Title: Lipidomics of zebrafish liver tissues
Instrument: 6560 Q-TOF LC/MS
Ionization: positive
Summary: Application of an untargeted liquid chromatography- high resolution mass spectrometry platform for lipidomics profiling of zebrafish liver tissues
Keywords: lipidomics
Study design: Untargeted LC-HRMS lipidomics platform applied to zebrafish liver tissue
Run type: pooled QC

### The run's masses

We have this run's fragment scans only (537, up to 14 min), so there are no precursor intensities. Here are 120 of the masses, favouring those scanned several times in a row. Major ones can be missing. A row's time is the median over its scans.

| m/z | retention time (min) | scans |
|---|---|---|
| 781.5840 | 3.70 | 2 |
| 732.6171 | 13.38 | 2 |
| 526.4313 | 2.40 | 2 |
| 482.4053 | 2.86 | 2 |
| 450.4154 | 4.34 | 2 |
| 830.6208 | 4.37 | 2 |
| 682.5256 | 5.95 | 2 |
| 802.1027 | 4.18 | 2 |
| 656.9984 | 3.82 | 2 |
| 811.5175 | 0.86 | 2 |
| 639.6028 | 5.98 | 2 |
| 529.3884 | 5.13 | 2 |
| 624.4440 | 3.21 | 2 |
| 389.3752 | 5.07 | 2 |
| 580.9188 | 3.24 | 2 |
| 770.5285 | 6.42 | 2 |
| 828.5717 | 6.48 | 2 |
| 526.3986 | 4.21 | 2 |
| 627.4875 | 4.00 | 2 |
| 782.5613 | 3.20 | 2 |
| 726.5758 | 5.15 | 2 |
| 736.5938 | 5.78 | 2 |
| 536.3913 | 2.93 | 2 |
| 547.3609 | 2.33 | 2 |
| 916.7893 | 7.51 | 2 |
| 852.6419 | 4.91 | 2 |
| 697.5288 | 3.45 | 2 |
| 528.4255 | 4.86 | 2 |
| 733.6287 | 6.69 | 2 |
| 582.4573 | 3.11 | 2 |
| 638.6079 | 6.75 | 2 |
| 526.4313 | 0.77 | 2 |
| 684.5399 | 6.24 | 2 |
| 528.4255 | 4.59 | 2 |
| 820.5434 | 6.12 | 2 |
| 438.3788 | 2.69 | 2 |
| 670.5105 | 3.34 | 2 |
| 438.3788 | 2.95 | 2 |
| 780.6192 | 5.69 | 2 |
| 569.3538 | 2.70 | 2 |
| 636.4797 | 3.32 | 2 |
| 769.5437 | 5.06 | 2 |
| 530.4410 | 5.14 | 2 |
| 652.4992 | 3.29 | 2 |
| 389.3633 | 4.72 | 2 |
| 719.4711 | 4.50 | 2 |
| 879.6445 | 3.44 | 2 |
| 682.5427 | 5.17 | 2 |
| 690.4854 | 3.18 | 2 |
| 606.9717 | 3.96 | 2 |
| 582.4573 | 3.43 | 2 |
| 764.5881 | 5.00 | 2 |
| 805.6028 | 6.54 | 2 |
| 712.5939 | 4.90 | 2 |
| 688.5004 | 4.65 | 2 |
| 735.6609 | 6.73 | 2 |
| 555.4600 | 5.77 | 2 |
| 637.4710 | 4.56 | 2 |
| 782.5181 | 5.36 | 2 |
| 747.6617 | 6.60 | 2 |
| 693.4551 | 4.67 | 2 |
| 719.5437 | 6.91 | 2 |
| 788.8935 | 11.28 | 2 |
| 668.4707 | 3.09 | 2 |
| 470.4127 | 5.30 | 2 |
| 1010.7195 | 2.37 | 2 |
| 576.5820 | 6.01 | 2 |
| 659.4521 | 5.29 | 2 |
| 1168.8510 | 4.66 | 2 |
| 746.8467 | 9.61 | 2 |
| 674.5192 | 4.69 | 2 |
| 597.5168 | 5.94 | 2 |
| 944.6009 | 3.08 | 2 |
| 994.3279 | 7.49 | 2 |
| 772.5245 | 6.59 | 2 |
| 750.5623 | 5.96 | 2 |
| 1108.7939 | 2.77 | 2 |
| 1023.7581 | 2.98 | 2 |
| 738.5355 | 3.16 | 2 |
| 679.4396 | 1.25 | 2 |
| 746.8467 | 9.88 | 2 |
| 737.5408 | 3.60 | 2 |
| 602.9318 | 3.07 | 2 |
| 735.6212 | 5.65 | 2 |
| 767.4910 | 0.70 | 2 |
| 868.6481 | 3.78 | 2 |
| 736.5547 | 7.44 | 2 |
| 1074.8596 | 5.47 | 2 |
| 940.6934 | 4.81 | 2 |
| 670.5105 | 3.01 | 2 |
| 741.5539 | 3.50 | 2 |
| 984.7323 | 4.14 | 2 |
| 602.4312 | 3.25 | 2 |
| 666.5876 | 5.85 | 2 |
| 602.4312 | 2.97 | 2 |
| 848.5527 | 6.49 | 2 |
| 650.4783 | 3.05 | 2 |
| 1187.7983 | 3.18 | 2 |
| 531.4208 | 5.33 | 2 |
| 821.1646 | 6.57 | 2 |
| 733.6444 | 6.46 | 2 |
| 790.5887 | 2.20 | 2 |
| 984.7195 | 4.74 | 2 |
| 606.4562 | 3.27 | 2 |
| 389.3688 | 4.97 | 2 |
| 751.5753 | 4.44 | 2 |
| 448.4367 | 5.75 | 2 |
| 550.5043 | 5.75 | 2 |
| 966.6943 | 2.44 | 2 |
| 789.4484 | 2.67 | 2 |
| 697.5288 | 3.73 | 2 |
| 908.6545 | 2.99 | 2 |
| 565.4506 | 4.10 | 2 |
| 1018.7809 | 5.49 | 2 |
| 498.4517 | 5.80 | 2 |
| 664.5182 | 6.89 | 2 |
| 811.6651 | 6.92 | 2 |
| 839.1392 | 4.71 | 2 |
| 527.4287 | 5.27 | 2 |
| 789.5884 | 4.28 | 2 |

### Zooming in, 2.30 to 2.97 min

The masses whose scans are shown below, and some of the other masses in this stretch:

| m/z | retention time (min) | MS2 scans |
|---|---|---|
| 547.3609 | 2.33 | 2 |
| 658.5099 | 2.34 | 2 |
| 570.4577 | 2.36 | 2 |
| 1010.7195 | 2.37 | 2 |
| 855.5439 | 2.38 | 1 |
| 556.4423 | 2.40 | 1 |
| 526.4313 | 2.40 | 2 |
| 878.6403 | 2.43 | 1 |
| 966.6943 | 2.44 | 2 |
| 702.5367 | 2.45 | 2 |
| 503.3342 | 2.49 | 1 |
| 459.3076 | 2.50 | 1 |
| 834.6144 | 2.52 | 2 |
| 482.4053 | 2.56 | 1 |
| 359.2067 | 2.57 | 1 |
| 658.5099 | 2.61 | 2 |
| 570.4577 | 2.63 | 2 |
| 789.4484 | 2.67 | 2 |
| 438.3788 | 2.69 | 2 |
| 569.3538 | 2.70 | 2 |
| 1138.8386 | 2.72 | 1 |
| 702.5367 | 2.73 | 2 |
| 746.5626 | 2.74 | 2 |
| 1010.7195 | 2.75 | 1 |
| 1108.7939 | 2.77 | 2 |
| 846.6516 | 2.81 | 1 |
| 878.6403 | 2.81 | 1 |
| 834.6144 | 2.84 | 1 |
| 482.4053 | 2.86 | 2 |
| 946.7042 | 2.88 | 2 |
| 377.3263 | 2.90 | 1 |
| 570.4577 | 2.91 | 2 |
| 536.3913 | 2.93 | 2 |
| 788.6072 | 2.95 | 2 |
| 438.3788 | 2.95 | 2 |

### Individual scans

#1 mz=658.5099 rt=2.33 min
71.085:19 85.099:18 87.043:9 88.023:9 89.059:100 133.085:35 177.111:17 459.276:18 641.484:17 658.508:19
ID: Likely formula C33H68O11 ([M+NH4]+, ion C33H72NO11+). Estimated probability 0.74. Class: Organooxygen compounds.
Ranked candidates for C33H68O11 [M+NH4]+:
C13-Alcohol-10-ethoxylate, CCCCCCCCCCCCCOCCOCCOCCOCCOCCOCCOCCOCCOCCOCCO 0.22
CCCCCCCCCCCC(C)OCCOCCOCCOCCOCCOCCOCCOCCOCCOCCO 0.20
CC(C)CCCCCCCCCCOCCOCCOCCOCCOCCOCCOCCOCCOCCOCCO 0.05
other 0.53
Annotated peaks:
71.085 C5H11+
87.043 C4H7O2+
89.059 C4H9O2+
133.085 C6H13O3+
177.111 C8H17O4+
641.484 C33H69O11+ loss of NH3
658.508 C33H72NO11+ precursor

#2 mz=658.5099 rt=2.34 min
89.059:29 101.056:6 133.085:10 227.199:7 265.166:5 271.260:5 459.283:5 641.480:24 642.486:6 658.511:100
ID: Neutral losses: NH3 to 641.480. Low-mass fragments fit 89.059 C4H9O2+.

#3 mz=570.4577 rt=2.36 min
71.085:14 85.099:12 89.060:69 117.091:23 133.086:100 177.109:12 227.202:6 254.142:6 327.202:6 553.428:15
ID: Likely formula C29H60O9 ([M+NH4]+, ion C29H64NO9+). Estimated probability 0.94.
Ranked candidates for C29H60O9 [M+NH4]+:
CCCCCCCCCCCCCOCCOCCOCCOCCOCCOCCOCCOCCO 0.22
CCCCCCCCCCCC(C)OCCOCCOCCOCCOCCOCCOCCOCCO 0.15
other 0.63
Annotated peaks:
71.085 C5H11+
89.060 C4H9O2+
117.091 C6H13O2+
133.086 C6H13O3+
327.202 C14H31O8+
553.428 C29H61O9+ loss of NH3

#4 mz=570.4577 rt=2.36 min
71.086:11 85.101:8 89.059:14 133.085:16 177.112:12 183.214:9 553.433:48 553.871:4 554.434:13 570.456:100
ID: Likely formula C29H60O9 ([M+NH4]+, ion C29H64NO9+). This scan alone may not settle the call. Estimated probability 0.92.
Ranked candidates for C29H60O9 [M+NH4]+:
CCCCCCCCCCCCCOCCOCCOCCOCCOCCOCCOCCOCCO 0.20
CCCCCCCCCCCC(C)OCCOCCOCCOCCOCCOCCOCCOCCO 0.13
other 0.67
Annotated peaks:
71.086 C5H11+
85.101 C6H13+
89.059 C4H9O2+
133.085 C6H13O3+
177.112 C8H17O4+
553.433 C29H61O9+ loss of NH3
570.456 C29H64NO9+ precursor

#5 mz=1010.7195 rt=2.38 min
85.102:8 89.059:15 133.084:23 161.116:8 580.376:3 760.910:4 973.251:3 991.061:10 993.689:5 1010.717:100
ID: Low-mass fragments fit 89.059 C4H9O2+, 85.102 C6H13+.

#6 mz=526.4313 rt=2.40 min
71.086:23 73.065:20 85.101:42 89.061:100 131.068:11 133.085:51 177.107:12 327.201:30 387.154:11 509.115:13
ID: The ion is C27H60NO8+. Estimated probability 1.00.
Annotated peaks:
71.086 C5H11+
73.065 C4H9O+
85.101 C6H13+
327.201 C14H31O8+ loss of C13H29N

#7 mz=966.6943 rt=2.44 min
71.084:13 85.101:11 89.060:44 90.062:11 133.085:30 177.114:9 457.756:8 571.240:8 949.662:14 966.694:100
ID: Neutral losses: NH3 to 949.662. Low-mass fragments fit 89.060 C4H9O2+, 85.101 C6H13+, 71.084 C5H11+.

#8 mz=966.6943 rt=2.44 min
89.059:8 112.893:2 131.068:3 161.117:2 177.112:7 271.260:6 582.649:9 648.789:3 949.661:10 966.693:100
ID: Neutral losses: NH3 to 949.661. Low-mass fragments fit 89.059 C4H9O2+.

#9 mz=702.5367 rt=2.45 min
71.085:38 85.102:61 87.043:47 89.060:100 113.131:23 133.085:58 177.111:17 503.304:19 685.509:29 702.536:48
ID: [M+NH4]+ of C35H72O12; a weak lead is CCCCCCCCCCCCCOCCOCCOCCOCCOCCOCCOCCOCCOCCOCCOCCO or something close to it. This scan alone may not settle the call. Estimated probability 0.51.
Ranked candidates for C35H72O12 [M+NH4]+:
CCCCCCCCCCCCCOCCOCCOCCOCCOCCOCCOCCOCCOCCOCCOCCO 0.37
CC(C)CCCCCCCCCCOCCOCCOCCOCCOCCOCCOCCOCCOCCOCCOCCO 0.06
other 0.57
Annotated peaks:
71.085 C5H11+
85.102 C6H13+
87.043 C4H7O2+
89.060 C4H9O2+
113.131 C8H17+
133.085 C6H13O3+
177.111 C8H17O4+
503.304 C22H47O12+ loss of C13H29N
685.509 C35H73O12+ loss of NH3
702.536 C35H76NO12+ precursor

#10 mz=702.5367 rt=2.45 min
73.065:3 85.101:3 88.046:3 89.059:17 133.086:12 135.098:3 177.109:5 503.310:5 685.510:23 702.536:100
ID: [M+NH4]+ of C35H72O12; a weak lead is CCCCCCCCCCCCCOCCOCCOCCOCCOCCOCCOCCOCCOCCOCCOCCO or something close to it. Estimated probability 0.51. Class: Organooxygen compounds.
Ranked candidates for C35H72O12 [M+NH4]+:
CCCCCCCCCCCCCOCCOCCOCCOCCOCCOCCOCCOCCOCCOCCOCCO 0.41
CC(C)CCCCCCCCCCOCCOCCOCCOCCOCCOCCOCCOCCOCCOCCOCCO 0.07
other 0.52
Annotated peaks:
73.065 C4H9O+
85.101 C6H13+
89.059 C4H9O2+
133.086 C6H13O3+
685.510 C35H73O12+ loss of NH3
702.536 C35H76NO12+ precursor

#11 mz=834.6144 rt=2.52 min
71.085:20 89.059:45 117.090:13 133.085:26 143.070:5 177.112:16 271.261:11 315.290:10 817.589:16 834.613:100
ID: [M+NH4]+ of C41H84O15; a weak lead is CCCCCCCCCCCCCOCCOCCOCCOCCOCCOCCOCCOCCOCCOCCOCCOCCOCCOCCO or something close to it. Estimated probability 0.51. Class: Organooxygen compounds.
Ranked candidates for C41H84O15 [M+NH4]+:
CCCCCCCCCCCCCOCCOCCOCCOCCOCCOCCOCCOCCOCCOCCOCCOCCOCCOCCO 0.41
CC(C)CCCCCCCCCCOCCOCCOCCOCCOCCOCCOCCOCCOCCOCCOCCOCCOCCOCCO 0.13
other 0.46
Annotated peaks:
71.085 C5H11+
89.059 C4H9O2+
143.070 C7H11O3+
177.112 C8H17O4+
315.290 C19H39O3+
817.589 C41H85O15+ loss of NH3
834.613 C41H88NO15+ precursor

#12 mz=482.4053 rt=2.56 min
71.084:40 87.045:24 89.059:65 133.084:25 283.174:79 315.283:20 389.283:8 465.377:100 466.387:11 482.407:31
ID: Low-mass fragments fit 89.059 C4H9O2+, 87.045 C4H7O2+.

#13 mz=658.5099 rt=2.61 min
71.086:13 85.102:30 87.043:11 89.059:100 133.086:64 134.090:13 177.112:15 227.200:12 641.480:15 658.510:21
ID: Likely formula C33H68O11 ([M+NH4]+, ion C33H72NO11+). Estimated probability 0.73.
Ranked candidates for C33H68O11 [M+NH4]+:
C13-Alcohol-10-ethoxylate, CCCCCCCCCCCCCOCCOCCOCCOCCOCCOCCOCCOCCOCCOCCO 0.22
CCCCCCCCCCCC(C)OCCOCCOCCOCCOCCOCCOCCOCCOCCOCCO 0.20
CC(C)CCCCCCCCCCOCCOCCOCCOCCOCCOCCOCCOCCOCCOCCO 0.05
other 0.53
Annotated peaks:
71.086 C5H11+
85.102 C6H13+
87.043 C4H7O2+
89.059 C4H9O2+
133.086 C6H13O3+
177.112 C8H17O4+
227.200 C14H27O2+
641.480 C33H69O11+ loss of NH3
658.510 C33H72NO11+ precursor

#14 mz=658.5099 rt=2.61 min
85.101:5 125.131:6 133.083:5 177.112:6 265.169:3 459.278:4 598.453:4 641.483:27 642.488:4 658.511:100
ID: Low-mass fragments fit 85.101 C6H13+.

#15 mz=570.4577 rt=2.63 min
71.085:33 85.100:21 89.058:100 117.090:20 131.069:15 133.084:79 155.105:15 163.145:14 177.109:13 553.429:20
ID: Neutral losses: NH3 to 553.429. Low-mass fragments fit 85.100 C6H13+, 71.085 C5H11+.

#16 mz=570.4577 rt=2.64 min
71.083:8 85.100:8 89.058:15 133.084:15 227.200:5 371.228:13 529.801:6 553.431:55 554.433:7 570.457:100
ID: Tentative composition C29H64NO9+. This spectrum alone may not be enough to confirm it. Estimated probability 0.59.
Ranked candidates for C29H60O9 [M+NH4]+:
CCCCCCCCCCCCCOCCOCCOCCOCCOCCOCCOCCOCCO 0.12
other 0.88
Annotated peaks:
85.100 C6H13+
227.200 C14H27O2+
371.228 C16H35O9+ loss of C13H29N
553.431 C29H61O9+ loss of NH3
570.457 C29H64NO9+ precursor

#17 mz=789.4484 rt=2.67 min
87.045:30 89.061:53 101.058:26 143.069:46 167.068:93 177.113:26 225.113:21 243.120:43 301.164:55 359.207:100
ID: Low-mass fragments fit 87.045 C4H7O2+.

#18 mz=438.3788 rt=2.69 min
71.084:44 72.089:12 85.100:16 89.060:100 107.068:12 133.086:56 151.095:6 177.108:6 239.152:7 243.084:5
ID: Likely formula C23H48O6 ([M+NH4]+, ion C23H52NO6+). Estimated probability 0.89.
Annotated peaks:
85.100 C6H13+
151.095 C6H15O4+

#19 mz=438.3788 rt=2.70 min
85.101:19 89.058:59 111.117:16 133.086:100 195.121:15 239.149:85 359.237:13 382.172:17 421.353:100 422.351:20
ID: Likely formula C23H48O6 ([M+NH4]+, ion C23H52NO6+). Estimated probability 0.94.
Annotated peaks:
85.101 C6H13+
111.117 C8H15+
195.121 C8H19O5+
239.149 C10H23O6+ loss of C13H29N
421.353 C23H49O6+ loss of NH3

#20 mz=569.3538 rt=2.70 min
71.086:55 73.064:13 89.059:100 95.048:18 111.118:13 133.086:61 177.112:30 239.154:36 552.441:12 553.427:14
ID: Low-mass fragments fit 89.059 C4H9O2+, 71.086 C5H11+.

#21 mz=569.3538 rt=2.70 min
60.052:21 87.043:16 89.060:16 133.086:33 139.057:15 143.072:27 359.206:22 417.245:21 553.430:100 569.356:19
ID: Low-mass fragments fit 89.060 C4H9O2+.

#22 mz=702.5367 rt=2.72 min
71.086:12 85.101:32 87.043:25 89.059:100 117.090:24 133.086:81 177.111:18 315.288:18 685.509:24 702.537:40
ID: [M+NH4]+ of C35H72O12; a weak lead is CCCCCCCCCCCCCOCCOCCOCCOCCOCCOCCOCCOCCOCCOCCOCCO or something close to it. This scan alone may not settle the call. Estimated probability 0.51.
Ranked candidates for C35H72O12 [M+NH4]+:
CCCCCCCCCCCCCOCCOCCOCCOCCOCCOCCOCCOCCOCCOCCOCCO 0.37
CC(C)CCCCCCCCCCOCCOCCOCCOCCOCCOCCOCCOCCOCCOCCOCCO 0.06
other 0.57
Annotated peaks:
71.086 C5H11+
85.101 C6H13+
87.043 C4H7O2+
89.059 C4H9O2+
117.090 C6H13O2+
133.086 C6H13O3+
177.111 C8H17O4+
315.288 C19H39O3+
685.509 C35H73O12+ loss of NH3
702.537 C35H76NO12+ precursor

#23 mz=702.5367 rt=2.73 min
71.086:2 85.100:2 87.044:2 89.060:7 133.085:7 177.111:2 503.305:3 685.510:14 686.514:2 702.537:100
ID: [M+NH4]+ of C35H72O12; a weak lead is CCCCCCCCCCCCCOCCOCCOCCOCCOCCOCCOCCOCCOCCOCCOCCO or something close to it. Estimated probability 0.51. Class: Organooxygen compounds.
Ranked candidates for C35H72O12 [M+NH4]+:
CCCCCCCCCCCCCOCCOCCOCCOCCOCCOCCOCCOCCOCCOCCOCCO 0.41
CC(C)CCCCCCCCCCOCCOCCOCCOCCOCCOCCOCCOCCOCCOCCOCCO 0.07
other 0.52
Annotated peaks:
71.086 C5H11+
87.044 C4H7O2+
89.060 C4H9O2+
133.085 C6H13O3+
177.111 C8H17O4+
503.305 C22H47O12+ loss of C13H29N
685.510 C35H73O12+ loss of NH3
702.537 C35H76NO12+ precursor

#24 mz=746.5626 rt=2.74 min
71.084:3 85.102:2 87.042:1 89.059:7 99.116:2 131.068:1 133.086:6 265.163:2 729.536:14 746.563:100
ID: Low-mass fragments fit 99.116 C7H15+, 89.059 C4H9O2+, 85.102 C6H13+.

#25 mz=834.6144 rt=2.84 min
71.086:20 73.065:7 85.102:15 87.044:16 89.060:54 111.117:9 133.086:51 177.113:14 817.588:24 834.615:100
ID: Tentative composition C41H88NO15+. Estimated probability 0.89. Class: Organooxygen compounds.
Annotated peaks:
71.086 C5H11+
73.065 C4H9O+
85.102 C6H13+
87.044 C4H7O2+
89.060 C4H9O2+
111.117 C8H15+
133.086 C6H13O3+
177.113 C11H15NO+•
817.588 C41H85O15+ loss of NH3
834.615 C41H88NO15+ precursor

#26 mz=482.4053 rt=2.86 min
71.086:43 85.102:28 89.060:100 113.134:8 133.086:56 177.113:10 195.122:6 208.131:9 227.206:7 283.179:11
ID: Likely formula C25H52O7 ([M+NH4]+, ion C25H56NO7+). Estimated probability 0.96.
Annotated peaks:
71.086 C5H11+
85.102 C6H13+
195.122 C8H19O5+

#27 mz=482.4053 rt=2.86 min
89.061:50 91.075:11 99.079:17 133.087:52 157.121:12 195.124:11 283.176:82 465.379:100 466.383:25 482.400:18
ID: Likely formula C25H52O7 ([M+NH4]+, ion C25H56NO7+). Estimated probability 0.89.
Ranked candidates for C25H52O7 [M+NH4]+:
CCCCCCCCCCCCCOCCOCCOCCOCCOCCOCCO 0.22
CCCCCCCCCCCC(C)OCCOCCOCCOCCOCCOCCO (in silico) 0.10
other 0.68
Annotated peaks:
91.075 C4H11O2+
99.079 C6H11O+
157.121 C9H17O2+
195.124 C8H19O5+
283.176 C12H27O7+ loss of C13H29N
465.379 C25H53O7+ loss of NH3
482.400 C25H56NO7+ precursor

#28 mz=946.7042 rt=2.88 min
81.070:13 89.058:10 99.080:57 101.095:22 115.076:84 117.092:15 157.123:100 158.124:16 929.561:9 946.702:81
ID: Tentative composition C48H100NO16+. Estimated probability 0.57.
Ranked candidates for C48H96O16 [M+NH4]+:
C=CCOCC(C)OCC(C)OCC(C)OCC(C)OCC(C)OCC(C)OCC(C)OCC(C)OCC(C)OCC(C)OCC(C)OCC(C)OCC(C)OCC(C)OCC(C)O (in silico) 0.10
C=CCOC(C)COC(C)COC(C)COC(C)COC(C)COC(C)COC(C)COC(C)COC(C)COC(C)COC(C)COC(C)COC(C)COC(C)COC(C)CO (in silico) 0.04
other 0.86
Annotated peaks:
81.070 C6H9+
99.080 C6H11O+
101.095 C6H13O+
115.076 C6H11O2+
117.092 C6H13O2+
157.123 C9H17O2+
946.702 C48H100NO16+ precursor

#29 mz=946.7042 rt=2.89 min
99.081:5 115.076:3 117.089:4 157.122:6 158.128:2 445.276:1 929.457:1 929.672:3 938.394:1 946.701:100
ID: Neutral losses: NH3 to 929.672. Low-mass fragments fit 158.128 C7H16N3O+, 115.076 C6H11O2+.

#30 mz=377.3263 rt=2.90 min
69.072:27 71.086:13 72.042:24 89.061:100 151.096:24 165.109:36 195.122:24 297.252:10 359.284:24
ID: Low-mass fragments fit 89.061 C4H9O2+, 71.086 C5H11+.

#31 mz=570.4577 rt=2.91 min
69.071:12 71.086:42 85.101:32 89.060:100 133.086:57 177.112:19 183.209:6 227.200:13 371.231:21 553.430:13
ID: [M+NH4]+ of C29H60O9; a weak lead is CCCCCCCCCCCCCOCCOCCOCCOCCOCCOCCOCCOCCO or something close to it. Estimated probability 0.52. Class: Organooxygen compounds.
Ranked candidates for C29H60O9 [M+NH4]+:
CCCCCCCCCCCCCOCCOCCOCCOCCOCCOCCOCCOCCO 0.41
CC(C)CCCCCCCCCCOCCOCCOCCOCCOCCOCCOCCOCCO 0.10
other 0.49
Annotated peaks:
69.071 C5H9+
71.086 C5H11+
85.101 C6H13+
89.060 C4H9O2+
133.086 C6H13O3+
177.112 C8H17O4+
227.200 C14H27O2+
553.430 C29H61O9+ loss of NH3

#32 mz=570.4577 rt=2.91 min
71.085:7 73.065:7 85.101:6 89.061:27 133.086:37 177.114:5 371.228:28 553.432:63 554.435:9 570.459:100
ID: Likely formula C29H60O9 ([M+NH4]+, ion C29H64NO9+). Estimated probability 0.94. Class: Organooxygen compounds.
Ranked candidates for C29H60O9 [M+NH4]+:
CCCCCCCCCCCCCOCCOCCOCCOCCOCCOCCOCCOCCO 0.33
CC(C)CCCCCCCCCCOCCOCCOCCOCCOCCOCCOCCOCCO 0.07
other 0.60
Annotated peaks:
71.085 C5H11+
73.065 C4H9O+
85.101 C6H13+
89.061 C4H9O2+
133.086 C6H13O3+
371.228 C16H35O9+ loss of C13H29N
553.432 C29H61O9+ loss of NH3
570.459 C29H64NO9+ precursor

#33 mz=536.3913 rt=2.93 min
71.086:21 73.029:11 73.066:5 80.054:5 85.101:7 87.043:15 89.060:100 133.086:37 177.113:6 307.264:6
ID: Low-mass fragments fit 89.060 C4H9O2+, 87.043 C4H7O2+, 85.101 C6H13+, 73.029 C3H5O2+, 71.086 C5H11+.

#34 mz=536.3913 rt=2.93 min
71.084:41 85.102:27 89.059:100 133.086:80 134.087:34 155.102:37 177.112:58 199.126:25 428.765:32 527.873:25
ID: Low-mass fragments fit 89.059 C4H9O2+, 85.102 C6H13+, 71.084 C5H11+.

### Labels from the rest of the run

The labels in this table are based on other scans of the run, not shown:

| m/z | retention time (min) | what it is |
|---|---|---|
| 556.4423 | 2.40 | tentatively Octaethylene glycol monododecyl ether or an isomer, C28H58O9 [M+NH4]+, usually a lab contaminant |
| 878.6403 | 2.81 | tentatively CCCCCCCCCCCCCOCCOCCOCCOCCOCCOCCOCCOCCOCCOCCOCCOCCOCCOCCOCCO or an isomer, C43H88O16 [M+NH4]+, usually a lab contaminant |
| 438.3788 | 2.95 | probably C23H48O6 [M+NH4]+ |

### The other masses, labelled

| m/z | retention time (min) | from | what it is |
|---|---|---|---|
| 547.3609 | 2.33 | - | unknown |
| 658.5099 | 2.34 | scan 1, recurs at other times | probably C33H68O11 [M+NH4]+ (perhaps background, or a peak's tail) |
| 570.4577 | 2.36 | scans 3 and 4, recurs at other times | probably C29H60O9 [M+NH4]+ (perhaps background, or a peak's tail) |
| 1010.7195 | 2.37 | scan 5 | unknown |
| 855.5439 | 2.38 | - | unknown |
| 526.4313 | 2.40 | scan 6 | C27H60NO8+ |
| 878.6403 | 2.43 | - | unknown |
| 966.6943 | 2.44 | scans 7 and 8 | unknown |
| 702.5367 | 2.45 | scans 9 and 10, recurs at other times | tentatively CCCCCCCCCCCCCOCCOCCOCCOCCOCCOCCOCCOCCOCCOCCOCCO or an isomer, C35H72O12 [M+NH4]+, usually a lab contaminant (perhaps background, or a peak's tail) |
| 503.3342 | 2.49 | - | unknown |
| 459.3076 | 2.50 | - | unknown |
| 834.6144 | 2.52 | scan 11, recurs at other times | tentatively CCCCCCCCCCCCCOCCOCCOCCOCCOCCOCCOCCOCCOCCOCCOCCOCCOCCOCCO or an isomer, C41H84O15 [M+NH4]+, usually a lab contaminant (perhaps background, or a peak's tail) |
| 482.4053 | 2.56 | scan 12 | unknown |
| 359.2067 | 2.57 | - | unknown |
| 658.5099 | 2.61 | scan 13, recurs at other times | probably C33H68O11 [M+NH4]+ (perhaps background, or a peak's tail) |
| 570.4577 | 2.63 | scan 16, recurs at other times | tentatively C29H64NO9+ (perhaps background, or a peak's tail) |
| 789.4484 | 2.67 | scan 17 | unknown |
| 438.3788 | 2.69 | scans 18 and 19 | probably C23H48O6 [M+NH4]+ |
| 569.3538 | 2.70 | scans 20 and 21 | unknown |
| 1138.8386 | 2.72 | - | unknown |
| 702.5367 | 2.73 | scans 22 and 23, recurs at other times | tentatively CCCCCCCCCCCCCOCCOCCOCCOCCOCCOCCOCCOCCOCCOCCOCCO or an isomer, C35H72O12 [M+NH4]+, usually a lab contaminant (perhaps background, or a peak's tail) |
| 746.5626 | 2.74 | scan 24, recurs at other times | unknown (perhaps background, or a peak's tail) |
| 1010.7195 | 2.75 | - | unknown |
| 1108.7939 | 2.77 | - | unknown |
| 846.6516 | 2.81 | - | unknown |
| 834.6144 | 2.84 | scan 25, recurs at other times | tentatively C41H88NO15+ (perhaps background, or a peak's tail) |
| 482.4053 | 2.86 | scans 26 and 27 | probably C25H52O7 [M+NH4]+ |
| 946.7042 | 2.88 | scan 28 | tentatively C48H100NO16+ |
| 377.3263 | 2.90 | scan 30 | unknown |
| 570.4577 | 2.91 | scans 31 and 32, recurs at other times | tentatively CCCCCCCCCCCCCOCCOCCOCCOCCOCCOCCOCCOCCO or an isomer, C29H60O9 [M+NH4]+, usually a lab contaminant (perhaps background, or a peak's tail) |
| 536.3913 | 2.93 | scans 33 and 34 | unknown |
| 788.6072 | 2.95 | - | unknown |